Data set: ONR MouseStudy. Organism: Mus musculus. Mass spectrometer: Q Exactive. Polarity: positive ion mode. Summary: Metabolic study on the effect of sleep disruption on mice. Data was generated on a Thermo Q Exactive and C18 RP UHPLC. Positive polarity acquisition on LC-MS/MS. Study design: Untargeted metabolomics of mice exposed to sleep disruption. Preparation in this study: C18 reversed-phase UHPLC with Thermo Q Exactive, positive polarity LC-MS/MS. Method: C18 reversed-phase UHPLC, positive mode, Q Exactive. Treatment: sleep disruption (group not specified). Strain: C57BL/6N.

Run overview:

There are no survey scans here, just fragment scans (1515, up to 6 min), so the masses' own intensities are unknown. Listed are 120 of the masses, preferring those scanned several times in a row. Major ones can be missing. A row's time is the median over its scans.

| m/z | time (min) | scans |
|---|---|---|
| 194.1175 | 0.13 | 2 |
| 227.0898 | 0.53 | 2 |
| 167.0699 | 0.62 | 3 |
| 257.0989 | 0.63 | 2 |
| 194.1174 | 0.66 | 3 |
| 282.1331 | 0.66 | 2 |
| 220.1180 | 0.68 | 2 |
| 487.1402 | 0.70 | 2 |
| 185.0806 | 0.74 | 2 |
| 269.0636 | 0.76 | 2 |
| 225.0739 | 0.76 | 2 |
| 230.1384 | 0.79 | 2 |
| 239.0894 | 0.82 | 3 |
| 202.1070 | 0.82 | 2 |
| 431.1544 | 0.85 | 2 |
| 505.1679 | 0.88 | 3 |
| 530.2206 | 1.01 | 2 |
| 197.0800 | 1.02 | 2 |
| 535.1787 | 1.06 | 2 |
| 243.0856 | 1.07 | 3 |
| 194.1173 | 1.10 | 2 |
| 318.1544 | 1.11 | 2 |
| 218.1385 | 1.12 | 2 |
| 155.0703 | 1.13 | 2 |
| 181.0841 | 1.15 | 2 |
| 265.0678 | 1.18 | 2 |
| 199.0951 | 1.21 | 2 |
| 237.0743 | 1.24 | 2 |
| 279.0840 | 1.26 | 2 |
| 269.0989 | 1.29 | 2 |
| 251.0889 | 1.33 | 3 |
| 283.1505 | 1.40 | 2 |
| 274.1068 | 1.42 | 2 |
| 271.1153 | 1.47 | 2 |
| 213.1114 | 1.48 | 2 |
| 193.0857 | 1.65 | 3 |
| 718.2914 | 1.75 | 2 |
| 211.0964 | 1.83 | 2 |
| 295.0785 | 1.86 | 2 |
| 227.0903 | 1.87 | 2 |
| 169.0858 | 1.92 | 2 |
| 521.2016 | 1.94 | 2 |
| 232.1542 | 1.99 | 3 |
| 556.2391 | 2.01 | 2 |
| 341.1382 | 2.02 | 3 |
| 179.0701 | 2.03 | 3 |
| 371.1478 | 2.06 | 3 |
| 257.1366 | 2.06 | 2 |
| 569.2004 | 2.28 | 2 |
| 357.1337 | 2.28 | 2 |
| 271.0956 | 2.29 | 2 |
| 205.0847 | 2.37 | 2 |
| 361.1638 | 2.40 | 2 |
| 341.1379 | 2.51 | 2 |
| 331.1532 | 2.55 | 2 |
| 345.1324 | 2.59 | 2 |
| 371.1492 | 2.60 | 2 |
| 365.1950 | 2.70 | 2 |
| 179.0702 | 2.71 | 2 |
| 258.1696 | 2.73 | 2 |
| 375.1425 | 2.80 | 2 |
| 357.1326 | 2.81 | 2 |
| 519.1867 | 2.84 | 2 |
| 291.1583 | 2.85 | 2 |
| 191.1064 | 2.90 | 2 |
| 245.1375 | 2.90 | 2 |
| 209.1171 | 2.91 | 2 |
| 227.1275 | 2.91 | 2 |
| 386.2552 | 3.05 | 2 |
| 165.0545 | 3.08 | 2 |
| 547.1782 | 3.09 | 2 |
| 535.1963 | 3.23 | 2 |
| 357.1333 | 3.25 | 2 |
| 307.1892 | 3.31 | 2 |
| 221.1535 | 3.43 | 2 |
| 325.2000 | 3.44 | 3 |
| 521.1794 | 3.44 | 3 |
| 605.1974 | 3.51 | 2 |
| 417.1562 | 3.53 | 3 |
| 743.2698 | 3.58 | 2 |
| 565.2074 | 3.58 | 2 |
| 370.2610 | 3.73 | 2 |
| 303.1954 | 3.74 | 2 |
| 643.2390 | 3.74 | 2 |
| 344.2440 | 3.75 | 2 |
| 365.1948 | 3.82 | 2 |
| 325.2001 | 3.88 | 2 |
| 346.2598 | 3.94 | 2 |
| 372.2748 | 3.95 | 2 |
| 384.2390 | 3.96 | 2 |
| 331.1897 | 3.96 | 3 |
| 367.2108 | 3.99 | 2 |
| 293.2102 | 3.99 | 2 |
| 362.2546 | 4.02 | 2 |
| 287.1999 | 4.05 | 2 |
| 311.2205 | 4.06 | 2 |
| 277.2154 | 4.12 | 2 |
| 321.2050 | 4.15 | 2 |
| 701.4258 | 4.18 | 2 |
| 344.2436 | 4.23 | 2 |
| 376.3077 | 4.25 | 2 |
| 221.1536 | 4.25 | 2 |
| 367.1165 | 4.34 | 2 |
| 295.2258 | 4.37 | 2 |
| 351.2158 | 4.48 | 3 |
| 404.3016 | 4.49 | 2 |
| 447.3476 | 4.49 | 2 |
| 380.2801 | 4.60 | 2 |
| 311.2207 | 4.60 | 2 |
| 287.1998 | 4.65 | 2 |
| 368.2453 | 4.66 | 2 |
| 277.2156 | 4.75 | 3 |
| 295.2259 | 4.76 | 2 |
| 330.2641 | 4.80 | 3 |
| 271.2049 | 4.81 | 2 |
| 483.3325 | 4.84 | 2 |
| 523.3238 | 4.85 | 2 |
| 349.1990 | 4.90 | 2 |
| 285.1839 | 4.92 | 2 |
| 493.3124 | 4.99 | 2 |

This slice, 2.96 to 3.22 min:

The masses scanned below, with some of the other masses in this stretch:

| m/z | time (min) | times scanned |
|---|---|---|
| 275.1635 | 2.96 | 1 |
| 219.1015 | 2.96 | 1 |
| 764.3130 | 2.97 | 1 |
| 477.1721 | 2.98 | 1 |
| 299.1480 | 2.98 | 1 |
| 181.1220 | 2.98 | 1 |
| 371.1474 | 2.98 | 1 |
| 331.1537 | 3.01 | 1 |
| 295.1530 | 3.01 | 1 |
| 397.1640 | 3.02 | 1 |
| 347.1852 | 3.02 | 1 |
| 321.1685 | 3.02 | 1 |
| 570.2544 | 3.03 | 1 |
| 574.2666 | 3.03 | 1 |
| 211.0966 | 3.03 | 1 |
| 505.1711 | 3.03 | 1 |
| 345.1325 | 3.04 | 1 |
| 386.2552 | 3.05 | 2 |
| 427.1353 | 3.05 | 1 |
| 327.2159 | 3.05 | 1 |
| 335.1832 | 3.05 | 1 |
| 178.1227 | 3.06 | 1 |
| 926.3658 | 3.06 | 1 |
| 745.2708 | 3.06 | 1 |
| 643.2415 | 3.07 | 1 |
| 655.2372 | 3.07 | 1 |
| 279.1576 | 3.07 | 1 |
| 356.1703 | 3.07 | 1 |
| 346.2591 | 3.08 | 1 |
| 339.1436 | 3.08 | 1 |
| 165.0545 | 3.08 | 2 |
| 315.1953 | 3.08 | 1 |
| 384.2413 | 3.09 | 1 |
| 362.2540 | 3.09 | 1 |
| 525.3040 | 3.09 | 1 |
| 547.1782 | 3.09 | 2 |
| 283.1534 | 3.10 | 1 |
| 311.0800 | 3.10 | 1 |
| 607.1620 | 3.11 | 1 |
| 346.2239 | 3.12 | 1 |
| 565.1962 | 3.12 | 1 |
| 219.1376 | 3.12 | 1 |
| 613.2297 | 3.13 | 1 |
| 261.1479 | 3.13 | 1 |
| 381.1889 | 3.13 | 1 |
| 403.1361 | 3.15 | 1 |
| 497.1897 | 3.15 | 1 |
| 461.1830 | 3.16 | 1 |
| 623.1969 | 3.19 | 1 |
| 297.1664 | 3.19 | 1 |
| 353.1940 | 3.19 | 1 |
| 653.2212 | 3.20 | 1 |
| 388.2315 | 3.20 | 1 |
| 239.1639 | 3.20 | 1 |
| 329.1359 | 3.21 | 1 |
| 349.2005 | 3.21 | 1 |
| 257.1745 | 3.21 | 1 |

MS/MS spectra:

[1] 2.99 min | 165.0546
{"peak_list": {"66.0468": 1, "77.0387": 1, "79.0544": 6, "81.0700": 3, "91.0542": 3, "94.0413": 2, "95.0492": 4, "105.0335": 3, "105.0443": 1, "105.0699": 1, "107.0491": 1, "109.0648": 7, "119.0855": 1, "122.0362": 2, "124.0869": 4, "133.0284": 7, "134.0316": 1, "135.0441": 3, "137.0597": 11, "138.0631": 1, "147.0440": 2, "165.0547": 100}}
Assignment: Composition C9H9O3+; not identified further. May be an in-source fragment. Confidence 1.00.
Fragment ions: 77.0387 = C6H5+ (loss of C3H4O3); 79.0544 = C6H7+ (loss of C3H2O3); 81.0700 = C6H9+ (loss of C3O3); 91.0542 = C7H7+ (loss of C2H2O3); 94.0413 = C6H6O+•; 95.0492 = C6H7O+ (loss of C3H2O2); 105.0335 = C7H5O+ (loss of C2H4O2); 107.0491 = C7H7O+ (loss of C2H2O2); 109.0648 = C7H9O+ (loss of C2O2); 122.0362 = C7H6O2+•; 133.0284 = C8H5O2+ (loss of CH4O); 135.0441 = C8H7O2+ (loss of CH2O); 147.0440 = C9H7O2+ (loss of H2O); 165.0547 = precursor

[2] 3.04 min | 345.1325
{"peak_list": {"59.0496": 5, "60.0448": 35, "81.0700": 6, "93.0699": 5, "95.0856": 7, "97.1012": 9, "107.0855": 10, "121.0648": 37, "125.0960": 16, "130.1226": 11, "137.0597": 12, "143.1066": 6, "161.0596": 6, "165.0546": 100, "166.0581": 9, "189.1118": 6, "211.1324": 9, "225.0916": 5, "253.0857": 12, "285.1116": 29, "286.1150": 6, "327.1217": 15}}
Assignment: Composition C19H21O6+; not identified further. This scan alone may not settle the call. Confidence 0.90.
Fragment ions: 59.0496 = C3H7O+; 81.0700 = C6H9+; 93.0699 = C7H9+; 95.0856 = C7H11+; 97.1012 = C7H13+; 107.0855 = C8H11+; 121.0648 = C8H9O+; 125.0960 = C8H13O+; 143.1066 = C8H15O2+; 161.0596 = C10H9O2+ (loss of C9H12O4); 165.0546 = C9H9O3+ (loss of C10H12O3); 225.0916 = C15H13O2+ (loss of C4H8O4); 253.0857 = C16H13O3+ (loss of C3H8O3); 285.1116 = C17H17O4+ (loss of C2H4O2); 327.1217 = C19H19O5+ (loss of H2O)

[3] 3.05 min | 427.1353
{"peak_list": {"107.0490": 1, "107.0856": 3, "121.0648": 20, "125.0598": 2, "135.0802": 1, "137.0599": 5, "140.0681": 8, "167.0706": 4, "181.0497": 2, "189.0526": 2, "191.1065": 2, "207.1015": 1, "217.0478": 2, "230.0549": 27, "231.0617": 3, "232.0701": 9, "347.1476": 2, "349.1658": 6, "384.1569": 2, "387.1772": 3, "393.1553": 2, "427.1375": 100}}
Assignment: C21H24NaO8+; most likely C21H24O8 as [M+Na]+. No structure assigned. Confidence 0.93.
Fragment ions: 107.0490 = C7H7O+; 107.0856 = C8H11+; 121.0648 = C8H9O+; 125.0598 = C7H9O2+; 135.0802 = C9H11O+; 167.0706 = C9H11O3+; 181.0497 = C9H9O4+; 189.0526 = C9H10NaO3+; 191.1065 = C12H15O2+; 207.1015 = C12H15O3+; 217.0478 = C10H10NaO4+; 230.0549 = C11H11NaO4+•; 231.0617 = C11H12NaO4+ (loss of C10H12O4); 232.0701 = C11H13NaO4+•; 427.1375 = precursor

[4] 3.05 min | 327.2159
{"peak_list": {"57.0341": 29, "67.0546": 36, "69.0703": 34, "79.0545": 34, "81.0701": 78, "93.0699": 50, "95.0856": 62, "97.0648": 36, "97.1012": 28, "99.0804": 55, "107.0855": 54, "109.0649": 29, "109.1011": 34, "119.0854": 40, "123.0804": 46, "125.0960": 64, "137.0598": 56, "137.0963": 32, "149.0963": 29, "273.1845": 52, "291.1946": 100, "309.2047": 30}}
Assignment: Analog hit: FA 18:3;O2 | [M+H-H2O]+ | delta +34.0055 | +H2O2. Ion formula C18H31O5+. Most simply two hydroxyls across a double bond, position undetermined. The formula is firmer than the structure.
Fragment ions: 57.0341 = C3H5O+; 67.0546 = C5H7+; 69.0703 = C5H9+; 79.0545 = C6H7+; 81.0701 = C6H9+; 93.0699 = C7H9+; 95.0856 = C7H11+; 97.0648 = C6H9O+; 97.1012 = C7H13+; 107.0855 = C8H11+; 109.0649 = C7H9O+; 109.1011 = C8H13+; 119.0854 = C9H11+; 123.0804 = C8H11O+; 125.0960 = C8H13O+; 137.0963 = C9H13O+ (loss of C9H18O4); 149.0963 = C10H13O+ (loss of C8H18O4); 309.2047 = C18H29O4+ (loss of H2O)

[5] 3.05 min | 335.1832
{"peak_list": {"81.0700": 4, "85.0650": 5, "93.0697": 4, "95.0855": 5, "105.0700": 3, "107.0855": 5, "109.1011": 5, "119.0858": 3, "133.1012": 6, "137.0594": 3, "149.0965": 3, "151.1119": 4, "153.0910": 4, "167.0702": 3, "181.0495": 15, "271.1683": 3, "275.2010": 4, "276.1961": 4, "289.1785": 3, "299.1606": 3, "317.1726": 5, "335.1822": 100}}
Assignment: Losses from the precursor: H2O to 317.1726, CH2O2 to 289.1785, CH2O2 + H2O to 271.1683. Candidate ion formulas, none certain: C19H27O5+ 0.70; C17H28NaO5+ 0.14. Under C19H27O5+: assigned ions: 289.1785 C18H25O3+, 271.1683 C18H23O2+, 181.0495 C9H9O4+, 167.0702 C9H11O3+, 153.0910 C9H13O2+, 151.1119 C10H15O+, 149.0965 C10H13O+, 133.1012 C10H13+, 119.0858 C9H11+, 109.1011 C8H13+, 107.0855 C8H11+, 105.0700 C8H9+, 95.0855 C7H11+, 93.0697 C7H9+, 85.0650 C5H9O+, 81.0700 C6H9+. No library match. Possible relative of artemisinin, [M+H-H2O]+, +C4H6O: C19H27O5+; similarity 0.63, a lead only.

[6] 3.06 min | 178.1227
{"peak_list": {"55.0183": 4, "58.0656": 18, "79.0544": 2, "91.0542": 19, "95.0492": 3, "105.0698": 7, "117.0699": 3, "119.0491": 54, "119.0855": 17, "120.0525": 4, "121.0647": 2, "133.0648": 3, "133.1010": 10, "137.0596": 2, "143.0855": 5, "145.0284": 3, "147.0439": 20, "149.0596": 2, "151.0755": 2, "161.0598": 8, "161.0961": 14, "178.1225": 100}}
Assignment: Composition C11H16NO+; not identified further. Confidence 1.00.
Structure candidates for C11H16NO [M]+, most likely first: 0.16 (2-formylphenyl)methyl-trimethylazanium, C[N+](C)(C)Cc1ccccc1C=O; 0.09 trimethyl(phenacyl)azanium, C[N+](C)(C)CC(=O)c1ccccc1; 0.06 (3-formylphenyl)methyl-trimethylazanium, C[N+](C)(C)Cc1cccc(C=O)c1; 0.69 not listed
Fragment ions: 55.0183 = C3H3O+ (loss of C8H13N); 58.0656 = C3H8N+ (loss of C8H8O); 79.0544 = C6H7+ (loss of C5H9NO); 91.0542 = C7H7+ (loss of C4H9NO); 95.0492 = C6H7O+ (loss of C5H9N); 105.0698 = C8H9+ (loss of C3H7NO); 117.0699 = C9H9+ (loss of C2H7NO); 119.0491 = C8H7O+ (loss of C3H9N); 119.0855 = C9H11+ (loss of C2H5NO); 121.0647 = C8H9O+ (loss of C3H7N); 133.0648 = C9H9O+ (loss of C2H7N); 133.1010 = C10H13+ (loss of CH3NO); 143.0855 = C11H11+ (loss of H2O + NH3); 161.0961 = C11H13O+ (loss of NH3); 178.1225 = precursor

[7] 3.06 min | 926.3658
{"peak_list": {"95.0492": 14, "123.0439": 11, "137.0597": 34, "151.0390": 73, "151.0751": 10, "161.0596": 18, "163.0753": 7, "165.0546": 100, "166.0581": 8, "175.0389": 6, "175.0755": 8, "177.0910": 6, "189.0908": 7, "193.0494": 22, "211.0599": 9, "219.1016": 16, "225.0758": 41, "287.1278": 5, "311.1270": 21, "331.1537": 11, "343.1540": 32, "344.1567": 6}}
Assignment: [M+NH4]+ of C43H56O21; a weak lead is CC=C1C(OC2OC(CO)C(O)C(O)C2O)OC=C(C(=O)OC)C1CC(=O)OCC1OC(Oc2ccc(C3Oc4c(OC)cc(CCCO)cc4C3CO)cc2OC)C(O)C(O)C1O or something close to it. Confidence 0.50.
Structure candidates for C43H56O21 [M+NH4]+, most likely first: 0.13 CC=C1C(OC2OC(CO)C(O)C(O)C2O)OC=C(C(=O)OC)C1CC(=O)OCC1OC(Oc2ccc(C3Oc4c(OC)cc(CCCO)cc4C3CO)cc2OC)C(O)C(O)C1O; 0.87 not listed
Fragment ions: 95.0492 = C6H7O+; 123.0439 = C7H7O2+; 151.0390 = C8H7O3+; 151.0751 = C9H11O2+; 161.0596 = C10H9O2+; 163.0753 = C10H11O2+; 165.0546 = C9H9O3+; 175.0389 = C10H7O3+; 175.0755 = C11H11O2+; 177.0910 = C11H13O2+; 189.0908 = C12H13O2+; 193.0494 = C10H9O4+; 211.0599 = C10H11O5+; 219.1016 = C13H15O3+; 225.0758 = C11H13O5+; 287.1278 = C17H19O4+; 311.1270 = C19H19O4+; 331.1537 = C19H23O5+; 343.1540 = C20H23O5+

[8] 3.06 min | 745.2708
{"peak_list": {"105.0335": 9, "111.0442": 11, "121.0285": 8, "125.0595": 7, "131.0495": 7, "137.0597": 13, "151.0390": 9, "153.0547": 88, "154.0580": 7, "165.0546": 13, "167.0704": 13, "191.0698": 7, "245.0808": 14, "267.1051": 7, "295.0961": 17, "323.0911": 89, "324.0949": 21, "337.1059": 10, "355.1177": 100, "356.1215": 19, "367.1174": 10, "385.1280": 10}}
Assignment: Composition C37H45O16+; not identified further. Confidence 0.97.
Fragment ions: 105.0335 = C7H5O+; 111.0442 = C6H7O2+; 121.0285 = C7H5O2+; 125.0595 = C7H9O2+; 131.0495 = C9H7O+; 151.0390 = C8H7O3+; 153.0547 = C8H9O3+; 165.0546 = C9H9O3+; 167.0704 = C9H11O3+; 191.0698 = C11H11O3+; 245.0808 = C14H13O4+; 295.0961 = C18H15O4+; 323.0911 = C19H15O5+; 337.1059 = C20H17O5+; 355.1177 = C20H19O6+; 367.1174 = C21H19O6+; 385.1280 = C21H21O7+

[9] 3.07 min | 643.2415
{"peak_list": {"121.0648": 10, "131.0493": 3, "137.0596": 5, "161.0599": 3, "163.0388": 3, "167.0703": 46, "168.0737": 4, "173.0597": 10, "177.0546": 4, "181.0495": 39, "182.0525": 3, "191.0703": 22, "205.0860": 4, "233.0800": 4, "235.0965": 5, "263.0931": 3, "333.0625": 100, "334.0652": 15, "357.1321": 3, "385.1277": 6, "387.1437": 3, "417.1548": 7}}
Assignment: Tentative composition C33H39O13+. This scan alone may not settle the call. Confidence 0.75.
Fragment ions: 121.0648 = C8H9O+; 167.0703 = C9H11O3+; 173.0597 = C11H9O2+; 181.0495 = C9H9O4+; 191.0703 = C11H11O3+; 205.0860 = C12H13O3+; 233.0800 = C13H13O4+; 235.0965 = C13H15O4+; 385.1277 = C21H21O7+; 417.1548 = C22H25O8+

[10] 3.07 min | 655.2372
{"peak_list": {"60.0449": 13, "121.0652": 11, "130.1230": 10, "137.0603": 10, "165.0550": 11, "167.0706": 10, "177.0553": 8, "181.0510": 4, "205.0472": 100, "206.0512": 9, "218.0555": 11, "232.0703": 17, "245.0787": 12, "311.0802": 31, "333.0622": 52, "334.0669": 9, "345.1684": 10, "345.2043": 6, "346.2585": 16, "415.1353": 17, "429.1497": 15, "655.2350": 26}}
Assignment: Fragments with one fitting formula: 130.1230 C7H16NO+, 121.0652 C8H9O+, 60.0449 C2H6NO+. Formula: undetermined. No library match.

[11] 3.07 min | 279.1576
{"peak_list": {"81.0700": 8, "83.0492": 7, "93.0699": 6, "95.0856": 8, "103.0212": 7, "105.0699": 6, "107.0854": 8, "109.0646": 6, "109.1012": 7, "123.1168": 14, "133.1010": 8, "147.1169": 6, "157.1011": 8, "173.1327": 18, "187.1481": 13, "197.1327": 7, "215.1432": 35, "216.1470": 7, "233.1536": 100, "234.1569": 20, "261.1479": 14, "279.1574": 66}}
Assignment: C16H23O4+; most likely C16H22O4 as [M+H]+. No structure assigned. Confidence 0.97.
Fragment ions: 81.0700 = C6H9+ (loss of C10H14O4); 83.0492 = C5H7O+ (loss of C11H16O3); 93.0699 = C7H9+ (loss of C9H14O4); 95.0856 = C7H11+ (loss of C9H12O4); 105.0699 = C8H9+ (loss of C8H14O4); 107.0854 = C8H11+ (loss of C8H12O4); 109.0646 = C7H9O+ (loss of C9H14O3); 109.1012 = C8H13+ (loss of C8H10O4); 123.1168 = C9H15+ (loss of C7H8O4); 133.1010 = C10H13+ (loss of C6H10O4); 147.1169 = C11H15+ (loss of C5H8O4); 157.1011 = C12H13+ (loss of C4H10O4); 173.1327 = C13H17+ (loss of C3H6O4); 187.1481 = C14H19+ (loss of C2H4O4); 197.1327 = C15H17+; 215.1432 = C15H19O+ (loss of CH2O2 + H2O); 233.1536 = C15H21O2+ (loss of CH2O2); 261.1479 = C16H21O3+ (loss of H2O); 279.1574 = precursor

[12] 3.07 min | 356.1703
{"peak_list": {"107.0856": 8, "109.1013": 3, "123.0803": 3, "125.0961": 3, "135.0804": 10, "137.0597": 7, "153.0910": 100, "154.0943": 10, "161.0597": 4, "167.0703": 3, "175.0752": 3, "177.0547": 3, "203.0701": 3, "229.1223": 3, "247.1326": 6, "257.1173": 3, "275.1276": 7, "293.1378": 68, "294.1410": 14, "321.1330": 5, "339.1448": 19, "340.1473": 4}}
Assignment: C17H26NO7+; most likely C17H22O7 as [M+NH4]+. No structure assigned. Confidence 0.97.
Fragment ions: 107.0856 = C8H11+; 135.0804 = C9H11O+; 153.0910 = C9H13O2+; 247.1326 = C15H19O3+ (loss of C2H7NO4); 275.1276 = C16H19O4+; 293.1378 = C16H21O5+ (loss of CH5NO2); 321.1330 = C17H21O6+ (loss of H2O + NH3); 339.1448 = C17H23O7+ (loss of NH3)

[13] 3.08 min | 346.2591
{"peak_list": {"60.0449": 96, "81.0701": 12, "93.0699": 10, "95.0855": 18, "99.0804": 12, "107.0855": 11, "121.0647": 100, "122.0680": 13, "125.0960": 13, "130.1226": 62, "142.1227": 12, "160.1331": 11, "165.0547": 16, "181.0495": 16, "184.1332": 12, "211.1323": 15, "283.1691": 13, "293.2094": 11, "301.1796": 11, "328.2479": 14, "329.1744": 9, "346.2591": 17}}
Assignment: Tentative composition C18H36NO5+. Confidence 0.79.
Fragment ions: 60.0449 = C2H6NO+; 81.0701 = C6H9+; 93.0699 = C7H9+; 95.0855 = C7H11+; 99.0804 = C6H11O+; 107.0855 = C8H11+; 121.0647 = C8H9O+; 125.0960 = C8H13O+; 130.1226 = C7H16NO+; 142.1227 = C8H16NO+; 160.1331 = C8H18NO2+ (loss of C10H18O3); 165.0547 = C9H9O3+; 184.1332 = C10H18NO2+ (loss of C8H18O3); 328.2479 = C18H34NO4+ (loss of H2O); 346.2591 = precursor

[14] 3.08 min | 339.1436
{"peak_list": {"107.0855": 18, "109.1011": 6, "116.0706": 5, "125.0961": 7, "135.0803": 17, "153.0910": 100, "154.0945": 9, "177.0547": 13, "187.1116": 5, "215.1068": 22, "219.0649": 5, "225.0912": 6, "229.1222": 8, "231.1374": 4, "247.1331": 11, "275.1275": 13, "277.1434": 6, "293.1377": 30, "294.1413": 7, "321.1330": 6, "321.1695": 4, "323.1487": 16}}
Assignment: Appears at about the same time as scan 12, and the two masses fit one molecule, C17H22O7, as [M+NH4]+ there and [M+H]+ here. The ion is then C17H23O7+.
Fragment ions: 107.0855 = C8H11+; 109.1011 = C8H13+; 125.0961 = C8H13O+; 135.0803 = C9H11O+; 153.0910 = C9H13O2+ (loss of C8H10O5); 177.0547 = C10H9O3+ (loss of C7H14O4); 187.1116 = C13H15O+ (loss of C4H8O6); 215.1068 = C14H15O2+ (loss of C3H8O5); 219.0649 = C12H11O4+ (loss of C5H12O3); 225.0912 = C15H13O2+; 229.1222 = C15H17O2+ (loss of C2H6O5); 231.1374 = C15H19O2+ (loss of C2H4O5); 247.1331 = C15H19O3+ (loss of C2H4O4); 275.1275 = C16H19O4+ (loss of CH2O2 + H2O); 277.1434 = C16H21O4+ (loss of CH2O3); 293.1377 = C16H21O5+ (loss of CH2O2); 321.1330 = C17H21O6+ (loss of H2O)

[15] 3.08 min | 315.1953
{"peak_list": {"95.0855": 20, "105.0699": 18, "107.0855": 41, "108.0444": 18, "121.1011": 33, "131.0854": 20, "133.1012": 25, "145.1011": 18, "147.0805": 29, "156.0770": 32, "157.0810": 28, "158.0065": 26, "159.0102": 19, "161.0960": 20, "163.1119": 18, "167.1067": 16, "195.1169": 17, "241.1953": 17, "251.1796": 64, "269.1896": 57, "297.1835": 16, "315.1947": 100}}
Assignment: Composition C20H27O3+; not identified further. Confidence 1.00.
Fragment ions: 95.0855 = C7H11+; 105.0699 = C8H9+; 107.0855 = C8H11+; 121.1011 = C9H13+ (loss of C11H14O3); 131.0854 = C10H11+ (loss of C10H16O3); 133.1012 = C10H13+ (loss of C10H14O3); 145.1011 = C11H13+ (loss of C9H14O3); 147.0805 = C10H11O+ (loss of C10H16O2); 161.0960 = C11H13O+ (loss of C9H14O2); 163.1119 = C11H15O+ (loss of C9H12O2); 167.1067 = C10H15O2+ (loss of C10H12O); 195.1169 = C15H15+ (loss of C5H12O3); 241.1953 = C18H25+ (loss of C2H2O3); 251.1796 = C19H23+ (loss of CH2O2 + H2O); 269.1896 = C19H25O+ (loss of CH2O2); 297.1835 = C20H25O2+ (loss of H2O); 315.1947 = precursor

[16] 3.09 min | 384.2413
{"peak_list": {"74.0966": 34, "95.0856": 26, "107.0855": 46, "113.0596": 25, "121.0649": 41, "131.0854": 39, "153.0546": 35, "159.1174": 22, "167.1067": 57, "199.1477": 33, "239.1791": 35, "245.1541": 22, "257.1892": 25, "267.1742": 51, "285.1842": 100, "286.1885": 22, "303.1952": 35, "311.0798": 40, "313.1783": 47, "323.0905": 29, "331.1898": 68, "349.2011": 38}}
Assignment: Fragments with one fitting formula: 159.1174 C12H15+, 131.0854 C10H11+, 121.0649 C8H9O+, 107.0855 C8H11+, 95.0856 C7H11+, 74.0966 C4H12N+. Formula: undetermined. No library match.

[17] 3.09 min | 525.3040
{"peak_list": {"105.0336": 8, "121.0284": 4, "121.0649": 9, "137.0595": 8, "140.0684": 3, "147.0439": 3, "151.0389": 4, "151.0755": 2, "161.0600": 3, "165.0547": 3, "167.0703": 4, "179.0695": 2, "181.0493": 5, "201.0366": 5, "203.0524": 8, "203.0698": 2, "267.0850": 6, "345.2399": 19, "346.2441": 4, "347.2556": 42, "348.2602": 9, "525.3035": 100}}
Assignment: C26H46NaO9+; most likely C26H46O9 as [M+Na]+. No structure assigned. Confidence 0.95.
Fragment ions: 105.0336 = C7H5O+; 121.0284 = C7H5O2+; 121.0649 = C8H9O+; 147.0439 = C9H7O2+; 151.0389 = C8H7O3+; 151.0755 = C9H11O2+; 161.0600 = C10H9O2+; 165.0547 = C9H9O3+; 167.0703 = C9H11O3+; 179.0695 = C10H11O3+; 181.0493 = C9H9O4+; 201.0366 = C6H10NaO6+; 203.0524 = C6H12NaO6+; 345.2399 = C20H34NaO3+ (loss of C6H12O6); 347.2556 = C20H36NaO3+ (loss of C6H10O6); 525.3035 = precursor

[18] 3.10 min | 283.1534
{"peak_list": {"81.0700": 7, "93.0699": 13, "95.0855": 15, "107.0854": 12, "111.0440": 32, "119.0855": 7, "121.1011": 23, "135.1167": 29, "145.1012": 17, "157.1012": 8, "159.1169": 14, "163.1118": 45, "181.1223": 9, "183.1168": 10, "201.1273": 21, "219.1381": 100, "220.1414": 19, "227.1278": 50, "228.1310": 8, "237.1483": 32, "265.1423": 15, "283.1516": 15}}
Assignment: Composition C15H23O5+; not identified further. Confidence 1.00.
Fragment ions: 81.0700 = C6H9+; 93.0699 = C7H9+ (loss of C8H14O5); 95.0855 = C7H11+ (loss of C8H12O5); 107.0854 = C8H11+ (loss of C7H12O5); 111.0440 = C6H7O2+ (loss of C9H16O3); 119.0855 = C9H11+ (loss of C6H12O5); 121.1011 = C9H13+ (loss of C6H10O5); 135.1167 = C10H15+ (loss of C5H8O5); 145.1012 = C11H13+ (loss of C4H10O5); 157.1012 = C12H13+; 159.1169 = C12H15+ (loss of C3H8O5); 163.1118 = C11H15O+ (loss of C4H8O4); 181.1223 = C11H17O2+ (loss of C4H6O3); 183.1168 = C14H15+; 201.1273 = C14H17O+; 219.1381 = C14H19O2+ (loss of CH2O2 + H2O); 227.1278 = C12H19O4+ (loss of C3H4O); 237.1483 = C14H21O3+ (loss of CH2O2); 265.1423 = C15H21O4+ (loss of H2O); 283.1516 = precursor

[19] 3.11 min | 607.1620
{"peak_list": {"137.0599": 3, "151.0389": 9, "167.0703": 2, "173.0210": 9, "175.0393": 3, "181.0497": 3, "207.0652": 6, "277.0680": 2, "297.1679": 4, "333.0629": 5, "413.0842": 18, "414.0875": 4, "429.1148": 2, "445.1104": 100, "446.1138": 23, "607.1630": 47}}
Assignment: C26H32NaO15+; most likely C26H32O15 as [M+Na]+. No structure assigned. Confidence 0.99.
Structure candidates for C26H32O15 [M+Na]+, most likely first: 0.06 COC(=O)C1=COC(OC2OC(CO)C(O)C(O)C2O)C2C(CO)C(O)C(OC(=O)C=Cc3ccc(O)c(O)c3)C12; 0.05 COC(=O)C1=COC(OC2OC(OC)C(O)C(O)C2O)C2C(CO)C(O)C(OC(=O)C=Cc3ccc(O)c(O)c3)C12; 0.89 not listed
Fragment ions: 151.0389 = C8H7O3+; 173.0210 = C8H6NaO3+; 207.0652 = C11H11O4+; 413.0842 = C19H18NaO9+ (loss of C7H14O6); 445.1104 = C20H22NaO10+ (loss of C6H10O5); 607.1630 = precursor

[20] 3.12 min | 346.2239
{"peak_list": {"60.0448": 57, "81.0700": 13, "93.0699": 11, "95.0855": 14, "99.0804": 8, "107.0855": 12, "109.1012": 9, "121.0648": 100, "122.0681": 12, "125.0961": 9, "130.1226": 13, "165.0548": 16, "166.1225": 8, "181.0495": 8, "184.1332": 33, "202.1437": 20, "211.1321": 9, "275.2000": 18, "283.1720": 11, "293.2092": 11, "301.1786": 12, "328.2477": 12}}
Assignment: Fragments with one fitting formula: 109.1012 C8H13+, 107.0855 C8H11+, 95.0855 C7H11+, 93.0699 C7H9+, 81.0700 C6H9+, 60.0448 C2H6NO+. Formula: undetermined. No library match.

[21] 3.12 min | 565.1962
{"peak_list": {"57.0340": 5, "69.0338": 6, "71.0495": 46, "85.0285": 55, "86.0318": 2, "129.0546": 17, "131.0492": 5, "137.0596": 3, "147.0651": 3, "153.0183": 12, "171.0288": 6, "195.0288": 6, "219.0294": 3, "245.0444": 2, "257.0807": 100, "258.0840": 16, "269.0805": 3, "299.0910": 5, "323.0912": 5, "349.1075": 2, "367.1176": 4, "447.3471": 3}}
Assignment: Fragments with one fitting formula: 85.0285 C4H5O2+, 71.0495 C4H7O+, 69.0338 C4H5O+, 57.0340 C3H5O+. Candidate ion formulas, none certain: C33H29N2O7+ 0.11. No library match.

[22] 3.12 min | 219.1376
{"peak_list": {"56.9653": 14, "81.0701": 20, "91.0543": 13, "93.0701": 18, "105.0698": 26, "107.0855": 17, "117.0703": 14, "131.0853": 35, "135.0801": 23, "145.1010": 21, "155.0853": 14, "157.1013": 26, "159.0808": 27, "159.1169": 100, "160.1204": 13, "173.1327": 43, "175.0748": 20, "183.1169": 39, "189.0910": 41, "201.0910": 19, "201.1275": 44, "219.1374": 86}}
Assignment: Composition C14H19O2+; not identified further. Confidence 1.00.
Fragment ions: 81.0701 = C6H9+ (loss of C8H10O2); 91.0543 = C7H7+ (loss of C7H12O2); 93.0701 = C7H9+ (loss of C7H10O2); 105.0698 = C8H9+ (loss of C6H10O2); 107.0855 = C8H11+ (loss of C6H8O2); 117.0703 = C9H9+ (loss of C5H10O2); 131.0853 = C10H11+ (loss of C4H8O2); 135.0801 = C9H11O+ (loss of C5H8O); 145.1010 = C11H13+ (loss of C3H6O2); 155.0853 = C12H11+; 157.1013 = C12H13+ (loss of C2H6O2); 159.0808 = C11H11O+ (loss of C3H8O); 159.1169 = C12H15+ (loss of C2H4O2); 173.1327 = C13H17+ (loss of CH2O2); 175.0748 = C11H11O2+ (loss of C3H8); 183.1169 = C14H15+ (loss of 2 H2O); 189.0910 = C12H13O2+ (loss of C2H6); 201.1275 = C14H17O+ (loss of H2O); 219.1374 = precursor

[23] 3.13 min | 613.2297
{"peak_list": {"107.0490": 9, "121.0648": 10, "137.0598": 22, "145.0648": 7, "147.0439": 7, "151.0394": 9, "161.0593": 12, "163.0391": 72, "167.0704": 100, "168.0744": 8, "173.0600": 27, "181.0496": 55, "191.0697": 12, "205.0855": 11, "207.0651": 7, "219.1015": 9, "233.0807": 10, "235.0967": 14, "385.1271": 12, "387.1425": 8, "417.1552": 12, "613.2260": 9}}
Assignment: Tentative composition C32H37O12+. Confidence 0.82.
Fragment ions: 107.0490 = C7H7O+; 121.0648 = C8H9O+; 145.0648 = C10H9O+; 147.0439 = C9H7O2+; 151.0394 = C8H7O3+; 161.0593 = C10H9O2+; 163.0391 = C9H7O3+; 167.0704 = C9H11O3+; 173.0600 = C11H9O2+; 181.0496 = C9H9O4+; 191.0697 = C11H11O3+; 205.0855 = C12H13O3+; 207.0651 = C11H11O4+; 219.1015 = C13H15O3+; 233.0807 = C13H13O4+; 235.0967 = C13H15O4+; 385.1271 = C21H21O7+; 387.1425 = C21H23O7+; 417.1552 = C22H25O8+ (loss of C10H12O4); 613.2260 = precursor

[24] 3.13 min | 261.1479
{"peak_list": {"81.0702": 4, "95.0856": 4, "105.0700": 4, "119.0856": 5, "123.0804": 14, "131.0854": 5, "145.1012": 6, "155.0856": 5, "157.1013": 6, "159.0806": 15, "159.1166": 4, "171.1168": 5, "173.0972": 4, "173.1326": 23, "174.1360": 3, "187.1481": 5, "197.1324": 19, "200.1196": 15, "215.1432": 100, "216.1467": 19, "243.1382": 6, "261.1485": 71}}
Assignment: Elutes with scan 11, and together they fit one molecule, C16H22O4, as [M+H]+ there and [M+H-H2O]+ here. So this ion is probably C16H21O3+.
Fragment ions: 105.0700 = C8H9+ (loss of C8H12O3); 119.0856 = C9H11+ (loss of C7H10O3); 123.0804 = C8H11O+ (loss of C8H10O2); 131.0854 = C10H11+ (loss of C6H10O3); 145.1012 = C11H13+ (loss of C5H8O3); 155.0856 = C12H11+ (loss of C4H10O3); 157.1013 = C12H13+ (loss of C4H8O3); 159.0806 = C11H11O+ (loss of C5H10O2); 171.1168 = C13H15+ (loss of C3H6O3); 173.1326 = C13H17+ (loss of C3H4O3); 187.1481 = C14H19+ (loss of C2H2O3); 197.1324 = C15H17+ (loss of CH2O2 + H2O); 200.1196 = C14H16O+•; 215.1432 = C15H19O+ (loss of CH2O2); 243.1382 = C16H19O2+ (loss of H2O); 261.1485 = precursor

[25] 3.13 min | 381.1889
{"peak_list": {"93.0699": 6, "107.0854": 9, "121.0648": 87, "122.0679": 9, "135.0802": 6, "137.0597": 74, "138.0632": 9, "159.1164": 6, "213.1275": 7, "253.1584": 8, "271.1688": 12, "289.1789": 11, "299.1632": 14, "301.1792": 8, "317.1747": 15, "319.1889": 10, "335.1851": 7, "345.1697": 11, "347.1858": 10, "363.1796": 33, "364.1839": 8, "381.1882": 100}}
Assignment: Tentative composition C20H29O7+. This scan alone may not settle the call. Confidence 0.87.
Fragment ions: 93.0699 = C7H9+; 107.0854 = C8H11+; 121.0648 = C8H9O+; 135.0802 = C9H11O+; 159.1164 = C12H15+; 213.1275 = C15H17O+ (loss of C5H12O6); 253.1584 = C18H21O+; 271.1688 = C18H23O2+ (loss of C2H6O5); 289.1789 = C18H25O3+ (loss of C2H4O4); 299.1632 = C19H23O3+; 301.1792 = C19H25O3+ (loss of CH4O4); 317.1747 = C19H25O4+ (loss of CH2O2 + H2O); 319.1889 = C19H27O4+ (loss of CH2O3); 335.1851 = C19H27O5+ (loss of CH2O2); 345.1697 = C20H25O5+ (loss of 2 H2O); 363.1796 = C20H27O6+ (loss of H2O); 381.1882 = precursor

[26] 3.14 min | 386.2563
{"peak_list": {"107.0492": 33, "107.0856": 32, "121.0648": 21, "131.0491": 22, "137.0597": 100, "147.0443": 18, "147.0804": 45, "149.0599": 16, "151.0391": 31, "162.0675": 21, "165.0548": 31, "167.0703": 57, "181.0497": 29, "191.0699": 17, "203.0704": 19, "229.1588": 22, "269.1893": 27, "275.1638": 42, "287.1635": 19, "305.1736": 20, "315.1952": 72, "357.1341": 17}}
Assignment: C20H36NO6+; most likely C20H32O6 as [M+NH4]+. No structure assigned. Confidence 0.74.
Fragment ions: 107.0492 = C7H7O+; 107.0856 = C8H11+; 121.0648 = C8H9O+; 131.0491 = C9H7O+; 147.0443 = C9H7O2+; 147.0804 = C10H11O+; 149.0599 = C9H9O2+; 151.0391 = C8H7O3+; 162.0675 = C10H10O2+•; 165.0548 = C9H9O3+; 167.0703 = C9H11O3+; 181.0497 = C9H9O4+; 191.0699 = C11H11O3+; 203.0704 = C12H11O3+; 269.1893 = C19H25O+; 275.1638 = C17H23O3+; 287.1635 = C18H23O3+; 305.1736 = C18H25O4+; 315.1952 = C20H27O3+

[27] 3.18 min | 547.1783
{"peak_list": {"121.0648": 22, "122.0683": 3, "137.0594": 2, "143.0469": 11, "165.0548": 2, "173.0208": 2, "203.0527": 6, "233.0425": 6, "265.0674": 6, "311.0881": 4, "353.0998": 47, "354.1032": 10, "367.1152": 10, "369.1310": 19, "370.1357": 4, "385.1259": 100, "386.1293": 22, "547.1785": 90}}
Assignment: Level 3: related to the [M+Na]+ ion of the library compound, COC(=O)C1=COC(OC2OC(CO)C(O)C(O)C2O)C(=CCOC(=O)C=Cc2ccccc2)C1CC(=O)OCCc1ccc(O)cc1, with -C9H6O2 (-146.0368 Da). Likely C25H32O12, observed as [M+Na]+. The scaffold is a hypothesis.
Fragment ions: 121.0648 = C8H9O+; 143.0469 = C8H8NaO+; 233.0425 = C10H10NaO5+; 265.0674 = C11H14NaO6+; 353.0998 = C18H18NaO6+ (loss of C7H14O6); 367.1152 = C19H20NaO6+ (loss of C6H12O6); 369.1310 = C19H22NaO6+ (loss of C6H10O6); 385.1259 = C19H22NaO7+ (loss of C6H10O5); 547.1785 = precursor

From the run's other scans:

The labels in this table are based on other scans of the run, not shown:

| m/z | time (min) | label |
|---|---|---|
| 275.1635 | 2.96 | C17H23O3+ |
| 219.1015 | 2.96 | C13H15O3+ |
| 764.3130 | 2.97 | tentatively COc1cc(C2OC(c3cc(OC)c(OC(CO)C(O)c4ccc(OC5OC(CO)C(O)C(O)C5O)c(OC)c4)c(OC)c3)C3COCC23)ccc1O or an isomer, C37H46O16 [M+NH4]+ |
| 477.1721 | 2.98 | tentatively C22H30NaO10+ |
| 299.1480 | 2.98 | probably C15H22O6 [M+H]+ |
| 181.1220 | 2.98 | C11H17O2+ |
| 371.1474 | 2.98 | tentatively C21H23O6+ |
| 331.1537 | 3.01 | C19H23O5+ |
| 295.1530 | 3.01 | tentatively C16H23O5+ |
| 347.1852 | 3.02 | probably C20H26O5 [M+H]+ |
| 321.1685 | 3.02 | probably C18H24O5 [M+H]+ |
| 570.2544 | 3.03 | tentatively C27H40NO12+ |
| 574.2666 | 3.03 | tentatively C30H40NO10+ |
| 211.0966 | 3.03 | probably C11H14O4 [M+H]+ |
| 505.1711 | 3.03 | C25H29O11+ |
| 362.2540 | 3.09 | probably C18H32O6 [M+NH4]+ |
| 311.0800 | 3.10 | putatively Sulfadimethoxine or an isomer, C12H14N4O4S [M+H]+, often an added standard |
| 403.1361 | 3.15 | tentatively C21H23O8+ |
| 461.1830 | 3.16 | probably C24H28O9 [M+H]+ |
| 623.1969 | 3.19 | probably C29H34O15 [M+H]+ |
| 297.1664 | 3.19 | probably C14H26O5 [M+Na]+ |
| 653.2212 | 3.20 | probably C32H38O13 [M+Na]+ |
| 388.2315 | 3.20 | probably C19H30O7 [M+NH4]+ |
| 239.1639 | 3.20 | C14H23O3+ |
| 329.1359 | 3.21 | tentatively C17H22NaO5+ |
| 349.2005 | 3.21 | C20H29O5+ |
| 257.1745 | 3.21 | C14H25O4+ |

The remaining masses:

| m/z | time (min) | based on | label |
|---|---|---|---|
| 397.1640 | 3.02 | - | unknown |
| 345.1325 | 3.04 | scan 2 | probably C19H21O6+ |
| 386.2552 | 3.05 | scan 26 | probably C20H32O6 [M+NH4]+ |
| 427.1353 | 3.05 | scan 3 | probably C21H24O8 [M+Na]+ |
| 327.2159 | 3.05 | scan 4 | C18H31O5+ |
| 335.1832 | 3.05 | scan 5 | unknown |
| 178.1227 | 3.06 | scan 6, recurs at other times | C11H16NO+ (perhaps background, or a peak's tail) |
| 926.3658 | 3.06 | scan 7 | tentatively CC=C1C(OC2OC(CO)C(O)C(O)C2O)OC=C(C(=O)OC)C1CC(=O)OCC1OC(Oc2ccc(C3Oc4c(OC)cc(CCCO)cc4C3CO)cc2OC)C(O)C(O)C1O or an isomer, C43H56O21 [M+NH4]+ |
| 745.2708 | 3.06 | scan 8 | C37H45O16+ |
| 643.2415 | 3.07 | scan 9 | tentatively C33H39O13+ |
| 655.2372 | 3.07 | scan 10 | unknown |
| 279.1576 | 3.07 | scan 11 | probably C16H22O4 [M+H]+ |
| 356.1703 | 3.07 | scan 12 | probably C17H22O7 [M+NH4]+ |
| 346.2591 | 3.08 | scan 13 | tentatively C18H36NO5+ |
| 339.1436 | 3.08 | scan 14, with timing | probably [M+H]+ of the molecule that gives 356.1703 (C17H22O7) |
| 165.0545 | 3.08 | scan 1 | C9H9O3+ |
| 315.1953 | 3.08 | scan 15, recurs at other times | C20H27O3+ (perhaps background, or a peak's tail) |
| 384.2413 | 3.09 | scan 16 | unknown |
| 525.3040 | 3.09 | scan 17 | probably C26H46O9 [M+Na]+ |
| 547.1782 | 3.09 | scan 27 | probably C25H32O12 [M+Na]+ |
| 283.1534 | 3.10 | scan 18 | C15H23O5+ |
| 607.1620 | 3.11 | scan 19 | probably C26H32O15 [M+Na]+ |
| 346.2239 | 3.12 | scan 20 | unknown |
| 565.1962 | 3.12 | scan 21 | unknown |
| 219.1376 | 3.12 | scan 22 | C14H19O2+ |
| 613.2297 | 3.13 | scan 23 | tentatively C32H37O12+ |
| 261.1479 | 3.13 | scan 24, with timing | probably [M+H-H2O]+ of the molecule that gives 279.1576 (C16H22O4) |
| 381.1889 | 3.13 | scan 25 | tentatively C20H29O7+ |
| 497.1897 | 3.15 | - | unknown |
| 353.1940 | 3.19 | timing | probably [M+H-H2O]+ of the molecule that gives 388.2315 (C19H30O7) |

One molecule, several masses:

- At 3.07 min, 2 masses probably come from one molecule, C16H22O4: 279.1576 [M+H]+ and 261.1479 [M+H-H2O]+.
- At 3.07 min, 2 masses probably come from one molecule, C17H22O7: 356.1703 [M+NH4]+ and 339.1436 [M+H]+.
- At 3.20 min, 2 masses probably come from one molecule, C19H30O7: 388.2315 [M+NH4]+ and 353.1940 [M+H-H2O]+.